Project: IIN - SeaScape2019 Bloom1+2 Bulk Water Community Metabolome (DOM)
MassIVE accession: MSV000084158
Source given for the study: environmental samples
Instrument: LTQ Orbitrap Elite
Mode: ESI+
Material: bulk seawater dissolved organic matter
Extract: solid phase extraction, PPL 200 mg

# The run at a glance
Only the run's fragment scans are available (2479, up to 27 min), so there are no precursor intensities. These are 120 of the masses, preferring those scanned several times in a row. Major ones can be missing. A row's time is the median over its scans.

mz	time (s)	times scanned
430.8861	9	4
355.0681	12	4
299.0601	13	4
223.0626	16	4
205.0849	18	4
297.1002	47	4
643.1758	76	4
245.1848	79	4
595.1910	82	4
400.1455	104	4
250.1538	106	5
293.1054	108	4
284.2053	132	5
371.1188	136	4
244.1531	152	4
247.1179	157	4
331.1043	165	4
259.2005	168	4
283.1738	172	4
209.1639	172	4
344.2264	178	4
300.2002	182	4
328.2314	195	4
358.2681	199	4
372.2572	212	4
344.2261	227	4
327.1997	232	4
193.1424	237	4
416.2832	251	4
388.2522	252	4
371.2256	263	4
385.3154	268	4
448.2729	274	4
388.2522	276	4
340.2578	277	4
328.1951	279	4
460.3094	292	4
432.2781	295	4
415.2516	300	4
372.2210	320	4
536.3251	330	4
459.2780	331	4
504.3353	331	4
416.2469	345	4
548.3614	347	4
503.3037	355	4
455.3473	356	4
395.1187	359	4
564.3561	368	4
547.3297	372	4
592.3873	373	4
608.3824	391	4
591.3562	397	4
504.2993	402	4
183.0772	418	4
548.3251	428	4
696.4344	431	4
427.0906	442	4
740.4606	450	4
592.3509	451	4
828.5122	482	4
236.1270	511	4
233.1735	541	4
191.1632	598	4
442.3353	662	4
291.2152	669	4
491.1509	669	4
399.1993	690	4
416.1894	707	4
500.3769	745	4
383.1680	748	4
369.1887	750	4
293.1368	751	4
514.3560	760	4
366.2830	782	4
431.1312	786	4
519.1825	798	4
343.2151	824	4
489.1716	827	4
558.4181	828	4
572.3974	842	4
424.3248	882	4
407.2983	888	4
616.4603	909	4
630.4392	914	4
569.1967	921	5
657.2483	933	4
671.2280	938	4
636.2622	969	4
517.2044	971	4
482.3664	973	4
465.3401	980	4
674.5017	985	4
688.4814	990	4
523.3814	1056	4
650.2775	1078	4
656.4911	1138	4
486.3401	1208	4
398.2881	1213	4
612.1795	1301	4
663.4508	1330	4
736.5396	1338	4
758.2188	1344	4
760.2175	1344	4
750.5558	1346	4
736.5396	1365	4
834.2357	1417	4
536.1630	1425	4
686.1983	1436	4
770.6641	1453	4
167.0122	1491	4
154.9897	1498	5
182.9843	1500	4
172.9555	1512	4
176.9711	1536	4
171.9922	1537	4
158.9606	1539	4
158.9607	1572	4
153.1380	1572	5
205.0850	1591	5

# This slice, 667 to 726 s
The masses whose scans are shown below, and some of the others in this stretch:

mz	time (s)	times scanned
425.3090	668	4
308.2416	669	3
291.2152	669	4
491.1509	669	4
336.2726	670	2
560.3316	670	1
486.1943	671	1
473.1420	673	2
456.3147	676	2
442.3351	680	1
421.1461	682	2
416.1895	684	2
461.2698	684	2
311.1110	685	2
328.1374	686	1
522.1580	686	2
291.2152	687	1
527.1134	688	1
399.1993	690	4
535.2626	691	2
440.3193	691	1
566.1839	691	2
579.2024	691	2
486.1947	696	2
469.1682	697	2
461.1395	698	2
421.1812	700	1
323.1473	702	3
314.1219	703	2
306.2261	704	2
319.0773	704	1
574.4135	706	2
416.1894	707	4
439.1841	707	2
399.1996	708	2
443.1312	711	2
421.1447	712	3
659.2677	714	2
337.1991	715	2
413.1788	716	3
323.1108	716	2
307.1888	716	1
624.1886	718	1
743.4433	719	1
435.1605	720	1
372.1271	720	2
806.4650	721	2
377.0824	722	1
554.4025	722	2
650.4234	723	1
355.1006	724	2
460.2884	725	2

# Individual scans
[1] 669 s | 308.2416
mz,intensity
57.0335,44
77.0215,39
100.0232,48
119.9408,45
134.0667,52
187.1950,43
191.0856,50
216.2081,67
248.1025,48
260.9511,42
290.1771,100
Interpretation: Tentative composition C15H34NO5+. This ion alone may not settle the call.

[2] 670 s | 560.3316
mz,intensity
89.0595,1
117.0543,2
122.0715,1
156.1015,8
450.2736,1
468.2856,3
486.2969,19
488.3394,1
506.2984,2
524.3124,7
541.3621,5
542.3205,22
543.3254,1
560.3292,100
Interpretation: Losses from the precursor: 2 H2O to 524.3124. By mass alone: 156.1015 C8H14NO2+, 117.0543 C5H9O3+.

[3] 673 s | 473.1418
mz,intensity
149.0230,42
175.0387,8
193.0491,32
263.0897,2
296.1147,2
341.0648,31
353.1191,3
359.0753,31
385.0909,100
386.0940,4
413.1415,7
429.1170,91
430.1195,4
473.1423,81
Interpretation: Tentatively O=C1OCCOCCOC(=O)c2cccc(c2)C(=O)OCCOCCOC(=O)c2cccc1c2 or a related isomer (C24H24O10, [M+H]+). Estimated probability 0.52.
Assigned peaks: 149.0230 C8H5O3+; 175.0387 C10H7O3+; 193.0491 C10H9O4+; 341.0648 C18H13O7+ loss of C6H12O3; 359.0753 C18H15O8+ loss of C6H10O2; 385.0909 C20H17O8+ loss of C4H8O2; 429.1170 C22H21O9+ loss of C2H4O; 473.1423 C24H25O10+ precursor

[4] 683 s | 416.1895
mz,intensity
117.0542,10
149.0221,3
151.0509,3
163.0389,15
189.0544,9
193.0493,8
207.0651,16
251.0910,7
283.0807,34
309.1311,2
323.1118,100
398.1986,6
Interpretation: Ion C19H30NO9+, likely [M+NH4]+ of C19H26O9; structure open. Estimated probability 0.93.
Assigned peaks: 117.0542 C5H9O3+; 163.0389 C9H7O3+; 189.0544 C11H9O3+; 193.0493 C10H9O4+; 207.0651 C11H11O4+; 251.0910 C13H15O5+ loss of C6H15NO4; 283.0807 C13H15O7+ loss of C6H15NO2; 323.1118 C16H19O7+

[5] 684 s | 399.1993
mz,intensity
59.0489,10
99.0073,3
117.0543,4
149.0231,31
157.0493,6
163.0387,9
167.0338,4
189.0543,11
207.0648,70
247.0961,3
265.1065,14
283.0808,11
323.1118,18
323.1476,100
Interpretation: Ion C20H31O8+, likely [M+H]+ of C20H30O8; structure open. Estimated probability 0.94.
Assigned peaks: 59.0489 C3H7O+; 149.0231 C8H5O3+; 157.0493 C7H9O4+; 163.0387 C9H7O3+; 189.0543 C11H9O3+; 207.0648 C11H11O4+ loss of C9H20O4; 265.1065 C14H17O5+ loss of C6H14O3; 283.0808 C13H15O7+ loss of C7H16O; 323.1476 C17H23O6+ loss of C3H8O2
Possible structures for C20H30O8 [M+H]+ (probability): 0.31 bis[2-(2-hydroxypropoxy)propyl] benzene-1,4-dicarboxylate, CC(O)COC(C)COC(=O)c1ccc(C(=O)OCC(C)OCC(C)O)cc1; 0.12 CC(O)COCC(C)OC(=O)c1ccc(C(=O)OC(C)COCC(C)O)cc1; 0.04 bis[3-(3-hydroxypropoxy)propyl] benzene-1,4-dicarboxylate, O=C(OCCCOCCCO)c1ccc(C(=O)OCCCOCCCO)cc1; 0.53 something else

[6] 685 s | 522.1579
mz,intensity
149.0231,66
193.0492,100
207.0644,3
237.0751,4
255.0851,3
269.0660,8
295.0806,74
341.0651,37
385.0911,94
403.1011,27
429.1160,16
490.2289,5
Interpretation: Ion C24H28NO12+, likely [M+NH4]+ of C24H24O12; structure open. Estimated probability 0.99.
Assigned peaks: 149.0231 C8H5O3+; 193.0492 C10H9O4+; 295.0806 C14H15O7+; 341.0651 C18H13O7+ loss of C6H15NO5; 385.0911 C20H17O8+ loss of C4H11NO4; 403.1011 C20H19O9+ loss of C4H9NO3; 429.1160 C22H21O9+ loss of C2H7NO3

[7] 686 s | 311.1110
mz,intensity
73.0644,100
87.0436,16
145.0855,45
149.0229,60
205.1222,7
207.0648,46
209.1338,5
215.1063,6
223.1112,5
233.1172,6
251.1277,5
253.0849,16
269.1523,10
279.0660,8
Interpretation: Ion C15H19O7+, likely [M+H]+ of C15H18O7; structure open. Estimated probability 0.95.
Assigned peaks: 73.0644 C4H9O+; 87.0436 C4H7O2+; 145.0855 C7H13O3+ loss of C8H6O4; 149.0229 C8H5O3+ loss of C7H14O4; 205.1222 C13H17O2+ loss of C2H2O5; 207.0648 C11H11O4+ loss of C4H8O3; 215.1063 C14H15O2+ loss of CH4O5; 233.1172 C14H17O3+ loss of CH2O4

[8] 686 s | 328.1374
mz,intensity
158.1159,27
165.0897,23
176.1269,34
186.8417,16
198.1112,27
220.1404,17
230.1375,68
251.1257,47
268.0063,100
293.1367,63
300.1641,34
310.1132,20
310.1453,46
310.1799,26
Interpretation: Tentative composition C15H22NO7+. This ion alone may not settle the call.

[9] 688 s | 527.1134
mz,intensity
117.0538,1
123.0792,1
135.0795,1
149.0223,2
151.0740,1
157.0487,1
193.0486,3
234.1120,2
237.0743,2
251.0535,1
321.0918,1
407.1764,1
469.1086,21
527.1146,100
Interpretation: Elutes with scan 6, and the two masses fit one molecule, C24H24O12, as [M+NH4]+ there and [M+Na]+ here. That would make the ion C24H24NaO12+.
Assigned peaks: 117.0538 C5H9O3+; 123.0792 C8H11O+; 135.0795 C9H11O+; 149.0223 C8H5O3+; 151.0740 C9H11O2+; 157.0487 C7H9O4+; 193.0486 C10H9O4+; 237.0743 C12H13O5+; 251.0535 C12H11O6+; 469.1086 C22H22NaO10+ loss of C2H2O2; 527.1146 C24H24NaO12+ precursor

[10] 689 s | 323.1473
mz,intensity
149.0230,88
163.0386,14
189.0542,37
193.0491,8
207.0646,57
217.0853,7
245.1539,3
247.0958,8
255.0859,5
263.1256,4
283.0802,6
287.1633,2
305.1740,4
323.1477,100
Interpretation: The ion is C17H23O6+. Estimated probability 0.93.
Assigned peaks: 149.0230 C8H5O3+ loss of C9H18O3; 163.0386 C9H7O3+ loss of C8H16O3; 189.0542 C11H9O3+ loss of C6H14O3; 193.0491 C10H9O4+ loss of C7H14O2; 207.0646 C11H11O4+ loss of C6H12O2; 217.0853 C13H13O3+ loss of C4H10O3; 247.0958 C14H15O4+ loss of C3H8O2; 255.0859 C12H15O6+ loss of C5H8; 323.1477 C17H23O6+ precursor

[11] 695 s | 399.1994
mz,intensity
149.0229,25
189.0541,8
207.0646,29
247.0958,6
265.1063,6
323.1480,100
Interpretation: Ion C20H31O8+, likely [M+H]+ of C20H30O8; structure open. Estimated probability 0.92.
Assigned peaks: 149.0229 C8H5O3+; 189.0541 C11H9O3+; 207.0646 C11H11O4+ loss of C9H20O4; 265.1063 C14H17O5+ loss of C6H14O3; 323.1480 C17H23O6+ loss of C3H8O2
Possible structures for C20H30O8 [M+H]+ (probability): 0.31 bis[2-(2-hydroxypropoxy)propyl] benzene-1,4-dicarboxylate, CC(O)COC(C)COC(=O)c1ccc(C(=O)OCC(C)OCC(C)O)cc1; 0.12 CC(O)COCC(C)OC(=O)c1ccc(C(=O)OC(C)COCC(C)O)cc1; 0.04 bis[3-(3-hydroxypropoxy)propyl] benzene-1,4-dicarboxylate, O=C(OCCCOCCCO)c1ccc(C(=O)OCCCOCCCO)cc1; 0.53 something else

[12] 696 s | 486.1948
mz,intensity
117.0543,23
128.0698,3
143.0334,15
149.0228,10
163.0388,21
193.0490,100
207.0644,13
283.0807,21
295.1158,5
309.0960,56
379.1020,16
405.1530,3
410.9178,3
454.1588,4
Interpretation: Ion C22H32NO11+, likely [M+NH4]+ of C22H28O11; structure open. Estimated probability 0.90.
Assigned peaks: 117.0543 C5H9O3+; 143.0334 C6H7O4+; 149.0228 C8H5O3+; 163.0388 C9H7O3+; 193.0490 C10H9O4+; 207.0644 C11H11O4+; 283.0807 C13H15O7+; 295.1158 C15H19O6+ loss of C7H13NO5; 309.0960 C15H17O7+ loss of C7H15NO4

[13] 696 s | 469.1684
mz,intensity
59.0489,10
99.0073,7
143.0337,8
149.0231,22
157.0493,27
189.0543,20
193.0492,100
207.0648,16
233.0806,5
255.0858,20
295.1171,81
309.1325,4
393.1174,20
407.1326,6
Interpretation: Elutes with scan 12, and the two masses fit one molecule, C22H28O11, as [M+NH4]+ there and [M+H]+ here. So this ion is probably C22H29O11+.
Assigned peaks: 59.0489 C3H7O+; 99.0073 C4H3O3+; 143.0337 C6H7O4+; 149.0231 C8H5O3+; 157.0493 C7H9O4+; 189.0543 C11H9O3+; 193.0492 C10H9O4+; 207.0648 C11H11O4+; 233.0806 C13H13O4+; 255.0858 C12H15O6+; 295.1171 C15H19O6+ loss of C7H10O5; 309.1325 C16H21O6+ loss of C6H8O5; 393.1174 C19H21O9+ loss of C3H8O2; 407.1326 C20H23O9+ loss of C2H6O2

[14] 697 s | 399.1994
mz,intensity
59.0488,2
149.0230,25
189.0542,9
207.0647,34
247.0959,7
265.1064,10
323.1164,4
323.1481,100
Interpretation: Ion C20H31O8+, likely [M+H]+ of C20H30O8; structure open. Estimated probability 0.93.
Assigned peaks: 149.0230 C8H5O3+; 189.0542 C11H9O3+; 207.0647 C11H11O4+ loss of C9H20O4; 265.1064 C14H17O5+ loss of C6H14O3; 323.1481 C17H23O6+ loss of C3H8O2
Possible structures for C20H30O8 [M+H]+ (probability): 0.31 bis[2-(2-hydroxypropoxy)propyl] benzene-1,4-dicarboxylate, CC(O)COC(C)COC(=O)c1ccc(C(=O)OCC(C)OCC(C)O)cc1; 0.12 CC(O)COCC(C)OC(=O)c1ccc(C(=O)OC(C)COCC(C)O)cc1; 0.04 bis[3-(3-hydroxypropoxy)propyl] benzene-1,4-dicarboxylate, O=C(OCCCOCCCO)c1ccc(C(=O)OCCCOCCCO)cc1; 0.53 something else

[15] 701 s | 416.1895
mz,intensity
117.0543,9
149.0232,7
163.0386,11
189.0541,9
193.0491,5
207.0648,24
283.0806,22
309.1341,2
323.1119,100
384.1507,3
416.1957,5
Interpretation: Ion C19H30NO9+, likely [M+NH4]+ of C19H26O9; structure open. Estimated probability 0.93. Likely class: Benzene and substituted derivatives.
Assigned peaks: 117.0543 C5H9O3+; 149.0232 C8H5O3+; 163.0386 C9H7O3+; 189.0541 C11H9O3+; 193.0491 C10H9O4+; 207.0648 C11H11O4+; 283.0806 C13H15O7+ loss of C6H15NO2; 323.1119 C16H19O7+

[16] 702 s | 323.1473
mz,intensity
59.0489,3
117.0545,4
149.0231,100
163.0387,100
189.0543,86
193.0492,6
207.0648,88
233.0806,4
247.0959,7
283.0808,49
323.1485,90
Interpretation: The ion is C17H23O6+. Estimated probability 0.93.
Assigned peaks: 117.0545 C5H9O3+; 149.0231 C8H5O3+ loss of C9H18O3; 163.0387 C9H7O3+ loss of C8H16O3; 189.0543 C11H9O3+ loss of C6H14O3; 193.0492 C10H9O4+ loss of C7H14O2; 207.0648 C11H11O4+ loss of C6H12O2; 247.0959 C14H15O4+ loss of C3H8O2; 323.1485 C17H23O6+ precursor

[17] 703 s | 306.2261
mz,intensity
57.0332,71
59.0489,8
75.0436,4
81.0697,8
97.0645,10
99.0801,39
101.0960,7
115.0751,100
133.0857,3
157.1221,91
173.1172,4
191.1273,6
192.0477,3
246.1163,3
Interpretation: Ion C15H32NO5+, likely [M+NH4]+ of C15H28O5; structure open. Estimated probability 0.96.
Assigned peaks: 57.0332 C3H5O+; 59.0489 C3H7O+; 81.0697 C6H9+; 97.0645 C6H9O+; 99.0801 C6H11O+; 101.0960 C6H13O+; 115.0751 C6H11O2+ loss of C9H21NO3; 157.1221 C9H17O2+ loss of C6H15NO3; 191.1273 C9H19O4+ loss of C6H13NO
Possible structures for C15H28O5 [M+NH4]+ (probability): 0.09 C=CCOCC(C)OCC(C)OCC(C)OCC1CO1 (in silico); 0.04 C=CCOC(C)COC(C)COC(C)COCC1CO1; 0.87 something else

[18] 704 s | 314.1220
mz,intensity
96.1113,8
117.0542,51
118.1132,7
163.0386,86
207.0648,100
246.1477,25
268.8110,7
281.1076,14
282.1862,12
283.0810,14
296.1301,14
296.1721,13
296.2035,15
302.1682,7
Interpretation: Tentative composition C14H20NO7+. Estimated probability 0.80.
Assigned peaks: 117.0542 C5H9O3+ loss of C9H11NO4; 163.0386 C9H7O3+ loss of C5H13NO4; 207.0648 C11H11O4+ loss of C3H9NO3; 283.0810 C13H15O7+ loss of CH5N

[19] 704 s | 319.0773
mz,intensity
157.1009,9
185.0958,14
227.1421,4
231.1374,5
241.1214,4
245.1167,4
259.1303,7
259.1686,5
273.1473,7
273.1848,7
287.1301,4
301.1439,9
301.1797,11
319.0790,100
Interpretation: Tentative composition C14H16NaO7+. This ion alone may not settle the call.

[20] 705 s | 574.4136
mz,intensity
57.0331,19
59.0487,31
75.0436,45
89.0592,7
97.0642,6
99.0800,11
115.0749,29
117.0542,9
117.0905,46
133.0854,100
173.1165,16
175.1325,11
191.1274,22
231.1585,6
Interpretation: Ion C27H60NO11+, likely [M+NH4]+ of C27H56O11; structure open. Estimated probability 0.95.
Assigned peaks: 57.0331 C3H5O+; 59.0487 C3H7O+; 75.0436 C3H7O2+; 89.0592 C4H9O2+; 97.0642 C6H9O+; 99.0800 C6H11O+; 115.0749 C6H11O2+; 117.0542 C5H9O3+; 117.0905 C6H13O2+; 133.0854 C6H13O3+; 173.1165 C9H17O3+; 175.1325 C9H19O3+; 191.1274 C9H19O4+; 231.1585 C12H23O4+

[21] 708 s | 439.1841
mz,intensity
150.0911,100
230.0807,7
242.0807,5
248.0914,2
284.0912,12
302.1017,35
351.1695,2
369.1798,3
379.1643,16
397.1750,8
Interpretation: The ion is C24H27N2O6+. Estimated probability 0.95.
Assigned peaks: 150.0911 C9H12NO+; 230.0807 C13H12NO3+; 242.0807 C14H12NO3+ loss of C10H15NO3; 284.0912 C16H14NO4+ loss of C8H13NO2; 302.1017 C16H16NO5+ loss of C8H11NO; 379.1643 C22H23N2O4+ loss of C2H4O2; 397.1750 C22H25N2O5+ loss of C2H2O

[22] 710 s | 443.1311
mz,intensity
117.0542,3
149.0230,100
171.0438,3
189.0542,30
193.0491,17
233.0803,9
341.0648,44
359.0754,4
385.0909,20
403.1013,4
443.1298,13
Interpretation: Tentative composition C23H23O9+. Estimated probability 0.90.
Assigned peaks: 149.0230 C8H5O3+; 189.0542 C11H9O3+; 193.0491 C10H9O4+; 233.0803 C13H13O4+; 341.0648 C18H13O7+ loss of C5H10O2; 359.0754 C18H15O8+ loss of C5H8O; 385.0909 C20H17O8+ loss of C3H6O; 443.1298 C23H23O9+ precursor

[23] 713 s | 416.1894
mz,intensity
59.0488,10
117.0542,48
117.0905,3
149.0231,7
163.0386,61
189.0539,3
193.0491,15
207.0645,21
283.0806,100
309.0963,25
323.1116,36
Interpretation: Ion C19H30NO9+, likely [M+NH4]+ of C19H26O9; structure open. Estimated probability 0.96. Likely class: Benzene and substituted derivatives.
Assigned peaks: 59.0488 C3H7O+; 117.0542 C5H9O3+; 149.0231 C8H5O3+; 163.0386 C9H7O3+; 193.0491 C10H9O4+; 207.0645 C11H11O4+; 283.0806 C13H15O7+ loss of C6H15NO2; 323.1116 C16H19O7+

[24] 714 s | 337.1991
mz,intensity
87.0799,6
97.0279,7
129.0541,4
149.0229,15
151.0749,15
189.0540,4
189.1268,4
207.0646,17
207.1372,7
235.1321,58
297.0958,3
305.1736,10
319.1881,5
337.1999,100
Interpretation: The ion is C19H29O5+. Estimated probability 1.00.
Assigned peaks: 87.0799 C5H11O+; 97.0279 C5H5O2+; 129.0541 C6H9O3+; 149.0229 C8H5O3+ loss of C11H24O2; 151.0749 C9H11O2+ loss of C10H18O3; 189.1268 C13H17O+ loss of C6H12O4; 207.0646 C11H11O4+ loss of C8H18O; 207.1372 C13H19O2+ loss of C6H10O3; 235.1321 C14H19O3+ loss of C5H10O2; 305.1736 C18H25O4+ loss of CH4O; 337.1999 C19H29O5+ precursor

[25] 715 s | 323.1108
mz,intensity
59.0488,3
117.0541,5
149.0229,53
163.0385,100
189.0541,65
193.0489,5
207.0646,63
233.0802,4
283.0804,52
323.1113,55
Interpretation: Tentative composition C16H19O7+. Estimated probability 0.74.
Assigned peaks: 117.0541 C5H9O3+; 149.0229 C8H5O3+ loss of C8H14O4; 163.0385 C9H7O3+ loss of C7H12O4; 189.0541 C11H9O3+ loss of C5H10O4; 193.0489 C10H9O4+ loss of C6H10O3; 207.0646 C11H11O4+ loss of C5H8O3; 283.0804 C13H15O7+ loss of C3H4; 323.1113 C16H19O7+ precursor

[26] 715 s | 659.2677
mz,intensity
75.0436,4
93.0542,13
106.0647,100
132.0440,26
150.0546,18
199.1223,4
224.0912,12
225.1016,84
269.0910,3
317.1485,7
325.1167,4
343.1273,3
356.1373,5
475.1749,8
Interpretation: Ion C35H39N4O9+, likely [M+H]+ of C35H38N4O9; structure open. Estimated probability 0.91.
Assigned peaks: 93.0542 C3H9O3+; 106.0647 C7H8N+; 132.0440 C8H6NO+; 150.0546 C8H8NO2+; 199.1223 C13H15N2+; 224.0912 C11H14NO4+; 225.1016 C14H13N2O+; 317.1485 C17H21N2O4+; 325.1167 C18H17N2O4+; 356.1373 C22H18N3O2+; 475.1749 C28H27O7+ loss of C7H12N4O2
Possible structures for C35H38N4O9 [M+H]+ (probability): 0.20 O=C(Nc1ccc(Cc2ccc(NC(=O)OCC(O)CO)cc2)cc1)Nc1ccc(Cc2ccc(NC(=O)OCC(O)CO)cc2)cc1 (in silico); 0.80 something else

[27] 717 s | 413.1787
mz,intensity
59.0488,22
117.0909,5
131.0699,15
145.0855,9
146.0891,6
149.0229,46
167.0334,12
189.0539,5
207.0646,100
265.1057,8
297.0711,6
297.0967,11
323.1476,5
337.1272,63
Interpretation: Ion C20H29O9+, likely [M+H]+ of C20H28O9; structure open. Estimated probability 0.85.
Assigned peaks: 59.0488 C3H7O+; 117.0909 C6H13O2+; 131.0699 C6H11O3+; 145.0855 C7H13O3+; 149.0229 C8H5O3+; 167.0334 C8H7O4+; 189.0539 C11H9O3+; 207.0646 C11H11O4+; 265.1057 C14H17O5+ loss of C6H12O4; 297.0967 C14H17O7+ loss of C6H12O2; 323.1476 C17H23O6+ loss of C3H6O3; 337.1272 C17H21O7+ loss of C3H8O2

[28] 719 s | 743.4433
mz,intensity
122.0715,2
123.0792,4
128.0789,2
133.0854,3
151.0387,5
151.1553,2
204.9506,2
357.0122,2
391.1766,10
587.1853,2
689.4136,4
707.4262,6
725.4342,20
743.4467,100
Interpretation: Losses from the precursor: H2O to 725.4342, 3 H2O to 689.4136. By mass alone: 133.0854 C6H13O3+. Commonly read as 133.0854 (polyethylene glycol unit), though other structures fit.

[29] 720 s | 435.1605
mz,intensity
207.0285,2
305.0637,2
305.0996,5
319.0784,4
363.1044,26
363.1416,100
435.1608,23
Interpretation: Comes out with scan 27, and the two masses fit one molecule, C20H28O9, as [M+H]+ there and [M+Na]+ here. So this ion is probably C20H28NaO9+.
Assigned peaks: 305.0996 C14H18NaO6+ loss of C6H10O3; 363.1044 C16H20NaO8+ loss of C4H8O; 435.1608 C20H28NaO9+ precursor

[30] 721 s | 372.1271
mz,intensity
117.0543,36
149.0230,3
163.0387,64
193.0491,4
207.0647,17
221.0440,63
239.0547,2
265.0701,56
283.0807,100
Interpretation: Ion C16H22NO9+, likely [M+NH4]+ of C16H18O9; structure open. Estimated probability 0.99.
Assigned peaks: 117.0543 C5H9O3+; 163.0387 C9H7O3+; 193.0491 C10H9O4+ loss of C6H13NO5; 207.0647 C11H11O4+ loss of C5H11NO5; 221.0440 C11H9O5+ loss of C5H13NO4; 265.0701 C13H13O6+ loss of C3H9NO3; 283.0807 C13H15O7+ loss of C3H7NO2

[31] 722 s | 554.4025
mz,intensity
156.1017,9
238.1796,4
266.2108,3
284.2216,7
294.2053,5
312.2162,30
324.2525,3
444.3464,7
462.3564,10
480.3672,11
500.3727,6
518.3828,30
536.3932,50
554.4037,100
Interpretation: Ion C31H56NO7+, likely [M+H]+ of C31H55NO7; structure open. Estimated probability 0.72.
Assigned peaks: 156.1017 C8H14NO2+; 238.1796 C14H24NO2+; 266.2108 C16H28NO2+; 284.2216 C16H30NO3+; 294.2053 C17H28NO3+; 312.2162 C17H30NO4+; 324.2525 C19H34NO3+; 444.3464 C28H46NO3+; 462.3564 C28H48NO4+ loss of C3H8O3; 480.3672 C28H50NO5+ loss of C3H6O2; 500.3727 C31H50NO4+ loss of 3 H2O; 518.3828 C31H52NO5+ loss of 2 H2O; 536.3932 C31H54NO6+ loss of H2O; 554.4037 C31H56NO7+ precursor

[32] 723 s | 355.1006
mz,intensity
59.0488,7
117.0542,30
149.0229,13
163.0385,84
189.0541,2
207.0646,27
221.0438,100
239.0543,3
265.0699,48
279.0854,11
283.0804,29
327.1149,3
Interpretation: Comes out with scan 30, and together they fit one molecule, C16H18O9, as [M+NH4]+ there and [M+H]+ here. That would make the ion C16H19O9+.
Assigned peaks: 59.0488 C3H7O+; 117.0542 C5H9O3+; 149.0229 C8H5O3+; 163.0385 C9H7O3+ loss of C7H12O6; 207.0646 C11H11O4+ loss of C5H8O5; 221.0438 C11H9O5+ loss of C5H10O4; 265.0699 C13H13O6+ loss of C3H6O3; 279.0854 C14H15O6+ loss of C2H4O3; 283.0804 C13H15O7+ loss of C3H4O2

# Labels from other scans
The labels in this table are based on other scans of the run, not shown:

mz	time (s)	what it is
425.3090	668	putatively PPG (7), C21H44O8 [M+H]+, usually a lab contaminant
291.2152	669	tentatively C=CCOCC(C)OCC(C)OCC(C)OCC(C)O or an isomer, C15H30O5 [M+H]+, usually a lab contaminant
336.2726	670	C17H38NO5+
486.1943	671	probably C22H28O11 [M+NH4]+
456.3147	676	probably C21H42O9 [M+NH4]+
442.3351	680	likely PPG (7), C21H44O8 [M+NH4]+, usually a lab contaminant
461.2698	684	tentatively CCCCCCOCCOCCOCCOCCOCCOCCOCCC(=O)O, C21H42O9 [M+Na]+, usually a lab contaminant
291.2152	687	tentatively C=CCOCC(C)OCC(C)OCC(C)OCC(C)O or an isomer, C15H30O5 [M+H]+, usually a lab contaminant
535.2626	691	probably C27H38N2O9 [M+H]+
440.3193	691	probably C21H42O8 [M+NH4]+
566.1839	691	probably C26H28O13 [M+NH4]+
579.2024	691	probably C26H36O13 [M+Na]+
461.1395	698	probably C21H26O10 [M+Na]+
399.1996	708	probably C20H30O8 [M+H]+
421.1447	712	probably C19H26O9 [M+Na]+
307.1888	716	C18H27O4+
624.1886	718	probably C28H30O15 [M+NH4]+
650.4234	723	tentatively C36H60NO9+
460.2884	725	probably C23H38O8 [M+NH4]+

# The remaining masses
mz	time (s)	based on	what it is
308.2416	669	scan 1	tentatively C15H34NO5+
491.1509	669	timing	probably [M+Na]+ of the molecule that gives 486.1943 (C22H28O11)
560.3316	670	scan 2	not assigned
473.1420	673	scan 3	tentatively O=C1OCCOCCOC(=O)c2cccc(c2)C(=O)OCCOCCOC(=O)c2cccc1c2 or an isomer, C24H24O10 [M+H]+, usually a lab contaminant
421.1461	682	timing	probably [M+Na]+ of the molecule that gives 416.1895 (C19H26O9)
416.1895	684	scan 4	probably C19H26O9 [M+NH4]+
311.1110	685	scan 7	probably C15H18O7 [M+H]+
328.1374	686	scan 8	tentatively C15H22NO7+
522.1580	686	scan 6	probably C24H24O12 [M+NH4]+
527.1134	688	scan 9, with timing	probably [M+Na]+ of the molecule that gives 522.1580 (C24H24O12)
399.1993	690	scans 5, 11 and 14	probably C20H30O8 [M+H]+
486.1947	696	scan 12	probably C22H28O11 [M+NH4]+
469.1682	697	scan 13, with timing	probably [M+H]+ of the molecule that gives 486.1947 (C22H28O11)
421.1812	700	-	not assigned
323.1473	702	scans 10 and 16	C17H23O6+
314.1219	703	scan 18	tentatively C14H20NO7+
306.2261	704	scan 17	probably C15H28O5 [M+NH4]+
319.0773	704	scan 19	tentatively C14H16NaO7+
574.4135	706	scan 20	probably C27H56O11 [M+NH4]+
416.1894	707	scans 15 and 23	probably C19H26O9 [M+NH4]+
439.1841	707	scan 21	C24H27N2O6+
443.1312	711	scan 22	tentatively C23H23O9+
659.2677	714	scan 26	probably C35H38N4O9 [M+H]+
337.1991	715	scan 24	C19H29O5+
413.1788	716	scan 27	probably C20H28O9 [M+H]+
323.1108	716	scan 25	tentatively C16H19O7+
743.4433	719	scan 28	not assigned
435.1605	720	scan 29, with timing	probably [M+Na]+ of the molecule that gives 413.1788 (C20H28O9)
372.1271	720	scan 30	probably C16H18O9 [M+NH4]+
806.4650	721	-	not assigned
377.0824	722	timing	probably [M+Na]+ of the molecule that gives 372.1271 (C16H18O9)
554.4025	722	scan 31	probably C31H55NO7 [M+H]+
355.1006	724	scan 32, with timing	probably [M+H]+ of the molecule that gives 372.1271 (C16H18O9)

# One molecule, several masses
- At 671 s, 2 masses probably come from one molecule, C22H28O11: 486.1943 [M+NH4]+ and 491.1509 [M+Na]+.
- At 684 s, 2 masses probably come from one molecule, C19H26O9: 416.1895 [M+NH4]+ and 421.1461 [M+Na]+.
- At 686 s, 2 masses probably come from one molecule, C24H24O12: 522.1580 [M+NH4]+ and 527.1134 [M+Na]+.
- At 696 s, 2 masses probably come from one molecule, C22H28O11: 486.1947 [M+NH4]+ and 469.1682 [M+H]+.
- At 716 s, 2 masses probably come from one molecule, C20H28O9: 413.1788 [M+H]+ and 435.1605 [M+Na]+.
- At 720 s, 3 masses probably come from one molecule, C16H18O9: 372.1271 [M+NH4]+, 355.1006 [M+H]+ and 377.0824 [M+Na]+.